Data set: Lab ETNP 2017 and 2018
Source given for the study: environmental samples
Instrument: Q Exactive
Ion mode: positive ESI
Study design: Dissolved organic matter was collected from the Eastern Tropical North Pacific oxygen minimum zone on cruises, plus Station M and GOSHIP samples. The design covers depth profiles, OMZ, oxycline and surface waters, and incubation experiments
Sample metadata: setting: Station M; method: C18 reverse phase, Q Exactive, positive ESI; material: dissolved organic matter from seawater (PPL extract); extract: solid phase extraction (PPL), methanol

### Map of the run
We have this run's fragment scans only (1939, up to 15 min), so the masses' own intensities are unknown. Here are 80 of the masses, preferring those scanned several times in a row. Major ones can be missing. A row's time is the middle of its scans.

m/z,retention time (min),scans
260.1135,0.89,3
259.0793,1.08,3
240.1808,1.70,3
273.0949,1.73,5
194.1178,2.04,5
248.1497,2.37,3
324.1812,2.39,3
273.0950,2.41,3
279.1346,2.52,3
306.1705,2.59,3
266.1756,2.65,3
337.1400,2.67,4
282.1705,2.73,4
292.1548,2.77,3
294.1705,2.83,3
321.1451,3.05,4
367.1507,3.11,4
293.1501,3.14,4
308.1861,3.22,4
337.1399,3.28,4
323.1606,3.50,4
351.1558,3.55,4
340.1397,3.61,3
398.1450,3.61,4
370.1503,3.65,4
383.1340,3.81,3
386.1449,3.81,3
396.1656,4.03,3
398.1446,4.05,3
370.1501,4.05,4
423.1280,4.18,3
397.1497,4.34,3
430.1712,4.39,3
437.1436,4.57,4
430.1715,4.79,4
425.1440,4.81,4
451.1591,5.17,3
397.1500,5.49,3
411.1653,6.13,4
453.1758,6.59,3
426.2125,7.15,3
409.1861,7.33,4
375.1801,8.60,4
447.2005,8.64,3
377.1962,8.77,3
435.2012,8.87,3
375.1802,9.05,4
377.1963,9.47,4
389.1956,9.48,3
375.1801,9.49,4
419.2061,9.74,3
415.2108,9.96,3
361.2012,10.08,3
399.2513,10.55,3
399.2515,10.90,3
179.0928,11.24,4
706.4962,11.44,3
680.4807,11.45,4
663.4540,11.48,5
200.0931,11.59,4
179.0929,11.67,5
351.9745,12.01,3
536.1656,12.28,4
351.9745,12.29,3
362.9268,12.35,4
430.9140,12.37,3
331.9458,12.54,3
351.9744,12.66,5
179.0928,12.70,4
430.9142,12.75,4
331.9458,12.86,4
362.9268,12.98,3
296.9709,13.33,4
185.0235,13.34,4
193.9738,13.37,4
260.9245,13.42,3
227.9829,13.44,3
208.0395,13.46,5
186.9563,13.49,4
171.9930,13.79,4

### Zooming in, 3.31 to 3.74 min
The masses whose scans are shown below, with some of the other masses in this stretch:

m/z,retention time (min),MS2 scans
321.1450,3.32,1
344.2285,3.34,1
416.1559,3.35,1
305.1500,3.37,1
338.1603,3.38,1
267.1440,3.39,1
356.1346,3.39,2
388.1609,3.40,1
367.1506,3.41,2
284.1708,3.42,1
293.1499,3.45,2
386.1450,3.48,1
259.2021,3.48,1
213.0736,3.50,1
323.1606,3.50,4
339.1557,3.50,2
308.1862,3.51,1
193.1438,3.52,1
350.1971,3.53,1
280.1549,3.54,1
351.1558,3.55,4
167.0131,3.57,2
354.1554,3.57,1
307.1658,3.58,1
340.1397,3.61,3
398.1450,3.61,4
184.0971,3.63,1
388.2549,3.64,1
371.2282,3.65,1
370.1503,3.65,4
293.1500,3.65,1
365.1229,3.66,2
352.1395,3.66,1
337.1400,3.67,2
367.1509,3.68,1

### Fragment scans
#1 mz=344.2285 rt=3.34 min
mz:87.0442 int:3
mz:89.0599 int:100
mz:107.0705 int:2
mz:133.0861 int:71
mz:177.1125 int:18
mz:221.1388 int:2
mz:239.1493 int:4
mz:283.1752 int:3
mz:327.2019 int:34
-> Best structure, with high confidence: heptaethylene glycol, OCCOCCOCCOCCOCCOCCOCCO (C14H30O8, [M+NH4]+). Confidence 0.96.
Annotated peaks: 89.0599: C4H9O2+; 133.0861: C6H13O3+; 177.1125: C8H17O4+; 327.2019: C14H31O8+
Candidates for C14H30O8 [M+NH4]+, with the chance of each: heptaethylene glycol, OCCOCCOCCOCCOCCOCCOCCO (96%); other (4%)

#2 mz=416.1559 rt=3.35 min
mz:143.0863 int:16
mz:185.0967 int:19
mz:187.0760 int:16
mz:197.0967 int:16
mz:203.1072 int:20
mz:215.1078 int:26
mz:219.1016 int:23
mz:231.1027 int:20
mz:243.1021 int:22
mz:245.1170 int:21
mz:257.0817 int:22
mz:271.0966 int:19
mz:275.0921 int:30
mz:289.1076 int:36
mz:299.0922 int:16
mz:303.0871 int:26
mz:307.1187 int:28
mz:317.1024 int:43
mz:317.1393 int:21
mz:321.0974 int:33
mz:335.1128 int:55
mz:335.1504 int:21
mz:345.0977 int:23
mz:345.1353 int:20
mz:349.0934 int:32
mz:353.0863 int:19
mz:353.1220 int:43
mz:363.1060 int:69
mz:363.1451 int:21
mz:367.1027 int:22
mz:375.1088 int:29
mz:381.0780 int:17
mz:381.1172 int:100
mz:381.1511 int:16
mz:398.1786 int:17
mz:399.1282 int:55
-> Likely formula C18H22O10 ([M+NH4]+, ion C18H26NO10+). Confidence 0.95.
Annotated peaks: 143.0863: C11H11+; 185.0967: C13H13O+; 187.0760: C12H11O2+; 197.0967: C14H13O+; 203.1072: C13H15O2+; 215.1078: C14H15O2+; 219.1016: C13H15O3+; 231.1027: C14H15O3+; 243.1021: C15H15O3+; 245.1170: C15H17O3+; 257.0817: C15H13O4+; 271.0966: C16H15O4+; 275.0921: C15H15O5+; 289.1076: C16H17O5+; 299.0922: C17H15O5+; 303.0871: C16H15O6+; 307.1187: C16H19O6+; 317.1024: C17H17O6+; 321.0974: C16H17O7+; 335.1128: C17H19O7+; 345.0977: C18H17O7+; 349.0934: C17H17O8+; 353.0863: C16H17O9+; 367.1027: C17H19O9+; 381.1172: C18H21O9+; 399.1282: C18H23O10+

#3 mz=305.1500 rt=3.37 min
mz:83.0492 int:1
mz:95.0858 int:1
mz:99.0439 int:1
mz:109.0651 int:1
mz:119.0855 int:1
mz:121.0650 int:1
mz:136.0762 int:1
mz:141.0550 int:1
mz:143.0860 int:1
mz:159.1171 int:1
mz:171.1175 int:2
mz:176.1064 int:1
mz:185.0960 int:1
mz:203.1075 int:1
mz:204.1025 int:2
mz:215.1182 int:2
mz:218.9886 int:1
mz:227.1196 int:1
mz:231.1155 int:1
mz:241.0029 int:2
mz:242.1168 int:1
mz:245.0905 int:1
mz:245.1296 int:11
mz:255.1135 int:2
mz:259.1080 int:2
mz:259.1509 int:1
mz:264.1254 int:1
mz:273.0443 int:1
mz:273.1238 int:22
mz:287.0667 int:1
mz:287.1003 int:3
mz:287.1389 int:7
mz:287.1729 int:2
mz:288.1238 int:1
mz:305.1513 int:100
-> Ion formula C16H21N2O4+; adduct and structure open. Confidence 0.99.
Annotated peaks: 83.0492: C5H7O+; 95.0858: C7H11+; 99.0439: C5H7O2+; 109.0651: C7H9O+; 119.0855: C9H11+; 121.0650: C8H9O+; 136.0762: C8H10NO+; 141.0550: C7H9O3+; 143.0860: C11H11+; 159.1171: C12H15+; 171.1175: C13H15+; 176.1064: C11H14NO+; 185.0960: C13H13O+; 203.1075: C13H15O2+; 204.1025: C12H14NO2+; 215.1182: C13H15N2O+; 245.1296: C14H17N2O2+; 255.1135: C15H15N2O2+; 259.1080: C14H15N2O3+; 273.1238: C15H17N2O3+; 287.1389: C16H19N2O3+; 288.1238: C16H18NO4+; 305.1513: precursor

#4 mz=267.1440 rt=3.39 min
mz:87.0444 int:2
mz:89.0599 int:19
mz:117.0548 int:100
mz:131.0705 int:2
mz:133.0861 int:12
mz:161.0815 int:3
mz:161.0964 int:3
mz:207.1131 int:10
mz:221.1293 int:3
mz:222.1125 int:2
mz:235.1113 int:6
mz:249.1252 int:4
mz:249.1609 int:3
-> Likely formula C11H22O7 ([M+H]+, ion C11H23O7+). Confidence 0.98.
Annotated peaks: 89.0599: C4H9O2+; 117.0548: C5H9O3+; 133.0861: C6H13O3+
Candidates for C11H22O7 [M+H]+, with the chance of each: COC(=O)COCCOCCOCCOCCO (22%); other (78%)

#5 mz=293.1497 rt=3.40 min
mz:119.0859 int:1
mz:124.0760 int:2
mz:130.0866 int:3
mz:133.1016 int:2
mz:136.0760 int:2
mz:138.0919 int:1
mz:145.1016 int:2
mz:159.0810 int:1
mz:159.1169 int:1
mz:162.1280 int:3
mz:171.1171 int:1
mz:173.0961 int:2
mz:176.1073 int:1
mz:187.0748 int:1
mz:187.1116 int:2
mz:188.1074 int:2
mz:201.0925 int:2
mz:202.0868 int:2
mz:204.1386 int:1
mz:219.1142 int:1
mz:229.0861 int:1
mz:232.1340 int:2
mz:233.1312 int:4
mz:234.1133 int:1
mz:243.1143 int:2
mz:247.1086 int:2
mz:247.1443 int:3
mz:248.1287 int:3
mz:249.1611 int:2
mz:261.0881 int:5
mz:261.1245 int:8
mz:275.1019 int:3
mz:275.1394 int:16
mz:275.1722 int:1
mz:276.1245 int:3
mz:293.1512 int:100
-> Tentative composition C15H21N2O4+. Confidence 0.89.
Annotated peaks: 119.0859: C9H11+; 124.0760: C7H10NO+; 130.0866: C6H12NO2+; 133.1016: C10H13+; 136.0760: C8H10NO+; 138.0919: C8H12NO+; 145.1016: C11H13+; 159.0810: C11H11O+; 159.1169: C12H15+; 162.1280: C11H16N+; 171.1171: C13H15+; 173.0961: C12H13O+; 176.1073: C11H14NO+; 187.0748: C12H11O2+; 187.1116: C13H15O+; 188.1074: C12H14NO+; 202.0868: C12H12NO2+; 204.1386: C13H18NO+; 229.0861: C14H13O3+; 232.1340: C14H18NO2+; 234.1133: C13H16NO3+; 247.1086: C13H15N2O3+; 247.1443: C14H19N2O2+; 248.1287: C14H18NO3+; 261.1245: C14H17N2O3+; 275.1394: C15H19N2O3+; 293.1512: precursor

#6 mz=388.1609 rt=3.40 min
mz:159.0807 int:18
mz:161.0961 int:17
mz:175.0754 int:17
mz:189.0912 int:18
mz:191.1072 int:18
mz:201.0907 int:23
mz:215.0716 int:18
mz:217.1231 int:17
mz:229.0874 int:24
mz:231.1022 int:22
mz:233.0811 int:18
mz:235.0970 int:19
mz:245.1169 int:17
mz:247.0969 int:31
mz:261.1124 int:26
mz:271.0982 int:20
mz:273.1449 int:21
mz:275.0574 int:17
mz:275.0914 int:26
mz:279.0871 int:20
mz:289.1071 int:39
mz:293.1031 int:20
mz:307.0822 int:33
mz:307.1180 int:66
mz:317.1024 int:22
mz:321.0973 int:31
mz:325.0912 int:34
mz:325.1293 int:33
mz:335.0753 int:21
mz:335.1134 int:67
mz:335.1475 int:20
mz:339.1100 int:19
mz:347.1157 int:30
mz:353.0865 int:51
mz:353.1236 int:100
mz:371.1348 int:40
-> Likely formula C17H22O9 ([M+NH4]+, ion C17H26NO9+). Confidence 0.94.
Annotated peaks: 159.0807: C11H11O+; 161.0961: C11H13O+; 175.0754: C11H11O2+; 189.0912: C12H13O2+; 191.1072: C12H15O2+; 201.0907: C13H13O2+; 217.1231: C14H17O2+; 231.1022: C14H15O3+; 235.0970: C13H15O4+; 245.1169: C15H17O3+; 247.0969: C14H15O4+; 261.1124: C15H17O4+; 275.0914: C15H15O5+; 279.0871: C14H15O6+; 289.1071: C16H17O5+; 293.1031: C15H17O6+; 307.0822: C15H15O7+; 307.1180: C16H19O6+; 317.1024: C17H17O6+; 321.0973: C16H17O7+; 325.0912: C15H17O8+; 325.1293: C16H21O7+; 335.1134: C17H19O7+; 353.1236: C17H21O8+; 371.1348: C17H23O9+

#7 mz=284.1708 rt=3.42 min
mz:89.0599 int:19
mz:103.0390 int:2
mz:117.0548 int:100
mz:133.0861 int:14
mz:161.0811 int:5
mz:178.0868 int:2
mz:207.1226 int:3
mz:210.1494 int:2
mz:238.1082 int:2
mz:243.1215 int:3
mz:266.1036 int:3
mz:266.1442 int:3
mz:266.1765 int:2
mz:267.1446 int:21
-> Elutes with scan 4, and the two masses fit one molecule, C11H22O7, as [M+H]+ there and [M+NH4]+ here. Tentatively COC(=O)COCCOCCOCCOCCO (C11H22O7, [M+NH4]+). Confidence 0.68. Class: Carboxylic acids and derivatives.
Annotated peaks: 89.0599: C4H9O2+; 117.0548: C5H9O3+; 133.0861: C6H13O3+; 267.1446: C11H23O7+
Candidates for C11H22O7 [M+NH4]+, with the chance of each: COC(=O)COCCOCCOCCOCCO (68%); other (32%)

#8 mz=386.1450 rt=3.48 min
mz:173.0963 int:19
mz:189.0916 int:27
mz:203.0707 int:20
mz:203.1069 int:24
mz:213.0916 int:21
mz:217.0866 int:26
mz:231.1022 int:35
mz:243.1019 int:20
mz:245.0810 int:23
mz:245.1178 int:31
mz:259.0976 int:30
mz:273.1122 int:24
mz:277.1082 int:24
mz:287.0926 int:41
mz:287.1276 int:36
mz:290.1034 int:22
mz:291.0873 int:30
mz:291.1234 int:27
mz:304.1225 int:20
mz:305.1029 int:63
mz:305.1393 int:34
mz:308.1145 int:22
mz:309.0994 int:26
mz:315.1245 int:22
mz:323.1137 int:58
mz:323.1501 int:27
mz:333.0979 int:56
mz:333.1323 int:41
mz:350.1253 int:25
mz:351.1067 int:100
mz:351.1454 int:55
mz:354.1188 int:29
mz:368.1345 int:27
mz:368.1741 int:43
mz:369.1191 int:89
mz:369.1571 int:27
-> Ion formula C17H24NO9+; adduct and structure open. Confidence 1.00.
Annotated peaks: 173.0963: C12H13O+; 189.0916: C12H13O2+; 203.0707: C12H11O3+; 203.1069: C13H15O2+; 213.0916: C14H13O2+; 217.0866: C13H13O3+; 231.1022: C14H15O3+; 243.1019: C15H15O3+; 245.0810: C14H13O4+; 245.1178: C15H17O3+; 259.0976: C15H15O4+; 273.1122: C16H17O4+; 277.1082: C15H17O5+; 287.0926: C16H15O5+; 290.1034: C15H16NO5+; 291.0873: C15H15O6+; 291.1234: C16H19O5+; 305.1029: C16H17O6+; 323.1137: C16H19O7+; 333.0979: C17H17O7+; 351.1067: C17H19O8+; 354.1188: C16H20NO8+; 368.1345: C17H22NO8+; 369.1191: C17H21O9+

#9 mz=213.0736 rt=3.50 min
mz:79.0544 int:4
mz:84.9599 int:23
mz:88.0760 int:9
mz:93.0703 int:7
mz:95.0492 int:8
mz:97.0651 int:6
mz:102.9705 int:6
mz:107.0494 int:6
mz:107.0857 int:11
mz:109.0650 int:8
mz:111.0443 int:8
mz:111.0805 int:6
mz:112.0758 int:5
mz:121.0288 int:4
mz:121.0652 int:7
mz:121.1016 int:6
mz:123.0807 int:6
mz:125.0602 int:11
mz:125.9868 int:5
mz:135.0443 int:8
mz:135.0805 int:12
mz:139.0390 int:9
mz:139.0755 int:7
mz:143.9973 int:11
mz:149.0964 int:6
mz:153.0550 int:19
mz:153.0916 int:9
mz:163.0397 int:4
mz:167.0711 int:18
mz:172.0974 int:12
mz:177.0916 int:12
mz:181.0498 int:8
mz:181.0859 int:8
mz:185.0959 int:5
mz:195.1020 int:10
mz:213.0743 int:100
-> Low-mass fragments fit 139.0390 C7H7O3+, 111.0805 C7H11O+, 97.0651 C6H9O+. No confident formula. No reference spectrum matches.

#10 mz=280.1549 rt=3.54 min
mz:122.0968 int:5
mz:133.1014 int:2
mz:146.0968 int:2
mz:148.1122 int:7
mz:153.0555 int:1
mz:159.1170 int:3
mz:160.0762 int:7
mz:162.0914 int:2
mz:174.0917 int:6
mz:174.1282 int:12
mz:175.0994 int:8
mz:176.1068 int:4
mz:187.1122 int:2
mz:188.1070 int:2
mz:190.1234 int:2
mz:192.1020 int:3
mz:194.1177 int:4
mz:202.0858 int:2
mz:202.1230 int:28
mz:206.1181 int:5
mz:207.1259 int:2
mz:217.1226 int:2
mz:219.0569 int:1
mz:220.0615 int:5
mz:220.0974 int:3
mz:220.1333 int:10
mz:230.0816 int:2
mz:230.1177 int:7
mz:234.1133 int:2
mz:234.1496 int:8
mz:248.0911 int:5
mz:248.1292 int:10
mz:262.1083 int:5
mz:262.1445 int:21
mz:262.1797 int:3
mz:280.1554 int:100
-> Ion formula C15H22NO4+; adduct and structure open. Confidence 1.00.
Annotated peaks: 122.0968: C8H12N+; 133.1014: C10H13+; 146.0968: C10H12N+; 148.1122: C10H14N+; 153.0555: C8H9O3+; 159.1170: C12H15+; 160.0762: C10H10NO+; 162.0914: C10H12NO+; 174.0917: C11H12NO+; 174.1282: C12H16N+; 175.0994: C11H13NO+•; 176.1068: C11H14NO+; 187.1122: C13H15O+; 188.1070: C12H14NO+; 190.1234: C12H16NO+; 192.1020: C11H14NO2+; 194.1177: C11H16NO2+; 202.0858: C12H12NO2+; 202.1230: C13H16NO+; 206.1181: C12H16NO2+; 217.1226: C14H17O2+; 220.0974: C12H14NO3+; 220.1333: C13H18NO2+; 230.1177: C14H16NO2+; 234.1133: C13H16NO3+; 234.1496: C14H20NO2+; 248.1292: C14H18NO3+; 262.1445: C15H20NO3+; 280.1554: precursor

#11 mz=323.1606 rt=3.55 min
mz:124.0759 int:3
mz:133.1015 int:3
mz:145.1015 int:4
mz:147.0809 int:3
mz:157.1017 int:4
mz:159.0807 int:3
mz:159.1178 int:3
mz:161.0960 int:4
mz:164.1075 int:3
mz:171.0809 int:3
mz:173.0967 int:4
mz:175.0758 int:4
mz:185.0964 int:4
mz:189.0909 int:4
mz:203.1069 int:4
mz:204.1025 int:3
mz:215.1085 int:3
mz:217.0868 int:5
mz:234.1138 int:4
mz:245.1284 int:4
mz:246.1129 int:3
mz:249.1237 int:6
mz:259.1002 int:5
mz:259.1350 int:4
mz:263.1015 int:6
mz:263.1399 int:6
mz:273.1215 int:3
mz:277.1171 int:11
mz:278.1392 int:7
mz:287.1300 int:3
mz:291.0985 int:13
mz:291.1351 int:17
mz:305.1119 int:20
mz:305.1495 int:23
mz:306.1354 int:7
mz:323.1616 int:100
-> Ion formula C16H23N2O5+; adduct and structure open. Confidence 0.97.
Annotated peaks: 124.0759: C7H10NO+; 133.1015: C10H13+; 145.1015: C11H13+; 147.0809: C10H11O+; 157.1017: C12H13+; 159.0807: C11H11O+; 159.1178: C12H15+; 161.0960: C11H13O+; 164.1075: C10H14NO+; 171.0809: C12H11O+; 173.0967: C12H13O+; 175.0758: C11H11O2+; 185.0964: C13H13O+; 189.0909: C12H13O2+; 203.1069: C13H15O2+; 204.1025: C12H14NO2+; 217.0868: C13H13O3+; 245.1284: C14H17N2O2+; 246.1129: C14H16NO3+; 249.1237: C13H17N2O3+; 263.1399: C14H19N2O3+; 278.1392: C15H20NO4+; 291.1351: C15H19N2O4+; 305.1495: C16H21N2O4+; 323.1616: precursor

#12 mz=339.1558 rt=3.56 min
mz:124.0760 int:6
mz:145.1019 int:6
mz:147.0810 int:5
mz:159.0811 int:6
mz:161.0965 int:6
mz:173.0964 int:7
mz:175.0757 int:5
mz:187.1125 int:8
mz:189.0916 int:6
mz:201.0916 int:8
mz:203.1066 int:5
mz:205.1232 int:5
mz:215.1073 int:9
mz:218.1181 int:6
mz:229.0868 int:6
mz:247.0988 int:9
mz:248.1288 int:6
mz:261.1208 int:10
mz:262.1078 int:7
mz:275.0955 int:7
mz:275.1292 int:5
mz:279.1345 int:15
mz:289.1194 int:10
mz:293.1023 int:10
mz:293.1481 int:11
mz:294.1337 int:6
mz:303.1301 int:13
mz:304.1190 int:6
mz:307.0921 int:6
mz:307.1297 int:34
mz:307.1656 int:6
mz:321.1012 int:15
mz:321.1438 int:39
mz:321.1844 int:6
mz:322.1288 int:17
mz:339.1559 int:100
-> Ion formula C16H23N2O6+; adduct and structure open. A better scan would help confirm this. Confidence 0.91.
Annotated peaks: 124.0760: C7H10NO+; 145.1019: C11H13+; 147.0810: C10H11O+; 159.0811: C11H11O+; 161.0965: C11H13O+; 173.0964: C12H13O+; 175.0757: C11H11O2+; 187.1125: C13H15O+; 189.0916: C12H13O2+; 201.0916: C13H13O2+; 203.1066: C13H15O2+; 205.1232: C13H17O2+; 215.1073: C14H15O2+; 218.1181: C13H16NO2+; 229.0868: C14H13O3+; 248.1288: C14H18NO3+; 262.1078: C14H16NO4+; 279.1345: C14H19N2O4+; 289.1194: C15H17N2O4+; 293.1023: C15H17O6+; 294.1337: C15H20NO5+; 304.1190: C16H18NO5+; 307.1297: C15H19N2O5+; 321.1438: C16H21N2O5+; 322.1288: C16H20NO6+; 339.1559: precursor
Candidates for C16H22N2O6 [M+H]+, with the chance of each: Pyriferine b, C=C1CCC(OC)C(=O)C1=C(O)C1(C)NC(=O)CCC(N)C(=O)O1 (11%); other (89%)

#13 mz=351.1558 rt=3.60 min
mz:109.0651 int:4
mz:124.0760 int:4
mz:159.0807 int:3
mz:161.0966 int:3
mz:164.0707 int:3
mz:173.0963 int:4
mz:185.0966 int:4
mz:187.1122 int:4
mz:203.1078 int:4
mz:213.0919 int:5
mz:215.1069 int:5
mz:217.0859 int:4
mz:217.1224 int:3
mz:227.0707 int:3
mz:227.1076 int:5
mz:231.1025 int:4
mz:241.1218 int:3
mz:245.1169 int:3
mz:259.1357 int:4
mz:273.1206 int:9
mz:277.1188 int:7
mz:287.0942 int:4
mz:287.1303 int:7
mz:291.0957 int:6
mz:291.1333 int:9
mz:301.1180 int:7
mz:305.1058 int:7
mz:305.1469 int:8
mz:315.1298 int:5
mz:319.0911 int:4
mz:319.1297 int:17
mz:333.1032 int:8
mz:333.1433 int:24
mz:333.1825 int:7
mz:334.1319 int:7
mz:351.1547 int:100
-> Ion formula C17H23N2O6+; adduct and structure open. Confidence 1.00.
Annotated peaks: 109.0651: C7H9O+; 124.0760: C7H10NO+; 159.0807: C11H11O+; 161.0966: C11H13O+; 164.0707: C9H10NO2+; 173.0963: C12H13O+; 185.0966: C13H13O+; 187.1122: C13H15O+; 203.1078: C13H15O2+; 213.0919: C14H13O2+; 215.1069: C14H15O2+; 217.0859: C13H13O3+; 217.1224: C14H17O2+; 227.0707: C14H11O3+; 227.1076: C15H15O2+; 231.1025: C14H15O3+; 241.1218: C16H17O2+; 245.1169: C15H17O3+; 273.1206: C12H19NO6+•; 277.1188: C14H17N2O4+; 291.1333: C15H19N2O4+; 301.1180: C16H17N2O4+; 319.1297: C16H19N2O5+; 351.1547: precursor

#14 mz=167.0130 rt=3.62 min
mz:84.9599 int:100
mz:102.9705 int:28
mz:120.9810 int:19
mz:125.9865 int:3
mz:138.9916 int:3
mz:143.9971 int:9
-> Likely inorganic or metal-containing ion. Confidence 0.80.

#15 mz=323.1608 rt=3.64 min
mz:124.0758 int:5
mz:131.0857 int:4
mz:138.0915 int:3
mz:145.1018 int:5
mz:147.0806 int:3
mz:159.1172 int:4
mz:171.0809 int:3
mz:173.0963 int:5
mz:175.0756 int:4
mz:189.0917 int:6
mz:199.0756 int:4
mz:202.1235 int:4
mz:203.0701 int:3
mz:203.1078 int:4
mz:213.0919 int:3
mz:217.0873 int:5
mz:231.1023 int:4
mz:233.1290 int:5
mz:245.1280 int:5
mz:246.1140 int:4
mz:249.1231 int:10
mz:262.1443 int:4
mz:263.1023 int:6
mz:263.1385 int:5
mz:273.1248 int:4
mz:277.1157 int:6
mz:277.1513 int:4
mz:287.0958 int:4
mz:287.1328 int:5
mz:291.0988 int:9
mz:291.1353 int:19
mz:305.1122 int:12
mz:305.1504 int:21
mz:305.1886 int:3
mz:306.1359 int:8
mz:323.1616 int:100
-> Tentative composition C16H23N2O5+. Confidence 0.65.
Annotated peaks: 124.0758: C7H10NO+; 131.0857: C10H11+; 138.0915: C8H12NO+; 145.1018: C11H13+; 147.0806: C10H11O+; 159.1172: C12H15+; 171.0809: C12H11O+; 173.0963: C12H13O+; 175.0756: C11H11O2+; 189.0917: C12H13O2+; 199.0756: C13H11O2+; 202.1235: C13H16NO+; 203.0701: C12H11O3+; 203.1078: C13H15O2+; 213.0919: C14H13O2+; 231.1023: C14H15O3+; 233.1290: C13H17N2O2+; 245.1280: C14H17N2O2+; 249.1231: C13H17N2O3+; 262.1443: C15H20NO3+; 263.1023: C13H15N2O4+; 263.1385: C14H19N2O3+; 291.1353: C15H19N2O4+; 305.1504: C16H21N2O4+; 323.1616: precursor

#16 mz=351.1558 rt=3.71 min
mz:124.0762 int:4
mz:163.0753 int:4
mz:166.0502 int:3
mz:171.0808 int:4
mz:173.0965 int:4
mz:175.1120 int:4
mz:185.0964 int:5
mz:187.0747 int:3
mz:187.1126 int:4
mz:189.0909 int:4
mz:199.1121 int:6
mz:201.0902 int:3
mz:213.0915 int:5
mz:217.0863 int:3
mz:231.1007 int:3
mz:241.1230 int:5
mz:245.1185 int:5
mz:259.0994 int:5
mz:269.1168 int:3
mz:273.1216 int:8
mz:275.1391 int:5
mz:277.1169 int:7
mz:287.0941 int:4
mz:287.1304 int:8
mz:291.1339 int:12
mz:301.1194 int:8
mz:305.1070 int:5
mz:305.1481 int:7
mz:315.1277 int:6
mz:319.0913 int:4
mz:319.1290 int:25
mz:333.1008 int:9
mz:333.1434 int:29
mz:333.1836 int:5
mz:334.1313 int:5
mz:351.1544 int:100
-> Tentative composition C17H23N2O6+. Confidence 0.85.
Annotated peaks: 124.0762: C7H10NO+; 163.0753: C10H11O2+; 166.0502: C8H8NO3+; 171.0808: C12H11O+; 173.0965: C12H13O+; 175.1120: C12H15O+; 185.0964: C13H13O+; 187.0747: C12H11O2+; 187.1126: C13H15O+; 189.0909: C12H13O2+; 199.1121: C14H15O+; 213.0915: C14H13O2+; 217.0863: C13H13O3+; 241.1230: C16H17O2+; 245.1185: C15H17O3+; 273.1216: C12H19NO6+•; 275.1391: C15H19N2O3+; 291.1339: C15H19N2O4+; 301.1194: C16H17N2O4+; 319.1290: C16H19N2O5+; 351.1544: precursor

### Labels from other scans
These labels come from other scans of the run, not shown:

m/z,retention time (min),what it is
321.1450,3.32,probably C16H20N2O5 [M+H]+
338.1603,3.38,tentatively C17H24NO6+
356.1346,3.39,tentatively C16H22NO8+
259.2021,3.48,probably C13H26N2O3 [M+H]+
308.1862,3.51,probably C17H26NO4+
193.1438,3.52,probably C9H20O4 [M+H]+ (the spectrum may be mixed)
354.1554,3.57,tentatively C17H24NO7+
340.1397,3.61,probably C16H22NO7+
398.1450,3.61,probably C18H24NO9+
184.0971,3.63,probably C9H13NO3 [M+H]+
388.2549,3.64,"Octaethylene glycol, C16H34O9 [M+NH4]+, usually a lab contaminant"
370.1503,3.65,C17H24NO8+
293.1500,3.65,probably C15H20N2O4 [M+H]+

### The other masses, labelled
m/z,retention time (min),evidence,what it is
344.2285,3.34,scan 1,"heptaethylene glycol, C14H30O8 [M+NH4]+, usually a lab contaminant"
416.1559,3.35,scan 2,probably C18H22O10 [M+NH4]+
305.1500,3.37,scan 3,C16H21N2O4+
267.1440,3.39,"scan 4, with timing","probably [M+H]+ of the molecule that gives 284.1708 (tentatively COC(=O)COCCOCCOCCOCCO), usually a lab contaminant"
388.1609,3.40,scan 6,probably C17H22O9 [M+NH4]+
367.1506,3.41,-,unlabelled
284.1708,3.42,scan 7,"tentatively COC(=O)COCCOCCOCCOCCO, C11H22O7 [M+NH4]+, usually a lab contaminant"
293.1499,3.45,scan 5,tentatively C15H21N2O4+
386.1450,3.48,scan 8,C17H24NO9+
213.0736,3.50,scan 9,unlabelled
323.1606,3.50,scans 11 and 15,C16H23N2O5+
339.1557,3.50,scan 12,probably C16H23N2O6+
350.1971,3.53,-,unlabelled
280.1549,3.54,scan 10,C15H22NO4+
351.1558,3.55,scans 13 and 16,C17H23N2O6+
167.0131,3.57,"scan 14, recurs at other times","probably an inorganic or metal-containing ion (perhaps background, or a peak's tail)"
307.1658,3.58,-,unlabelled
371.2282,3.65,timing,"probably [M+H]+ of the molecule that gives 388.2549 (Octaethylene glycol), usually a lab contaminant"
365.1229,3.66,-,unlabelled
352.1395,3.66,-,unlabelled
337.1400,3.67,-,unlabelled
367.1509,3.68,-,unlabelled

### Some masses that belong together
- At 3.42 min, 2 masses probably come from one molecule, tentatively COC(=O)COCCOCCOCCOCCO (C11H22O7), usually a lab contaminant: 284.1708 [M+NH4]+ and 267.1440 [M+H]+.
- At 3.64 min, 2 masses probably come from one molecule, Octaethylene glycol (C16H34O9), usually a lab contaminant: 388.2549 [M+NH4]+ and 371.2282 [M+H]+.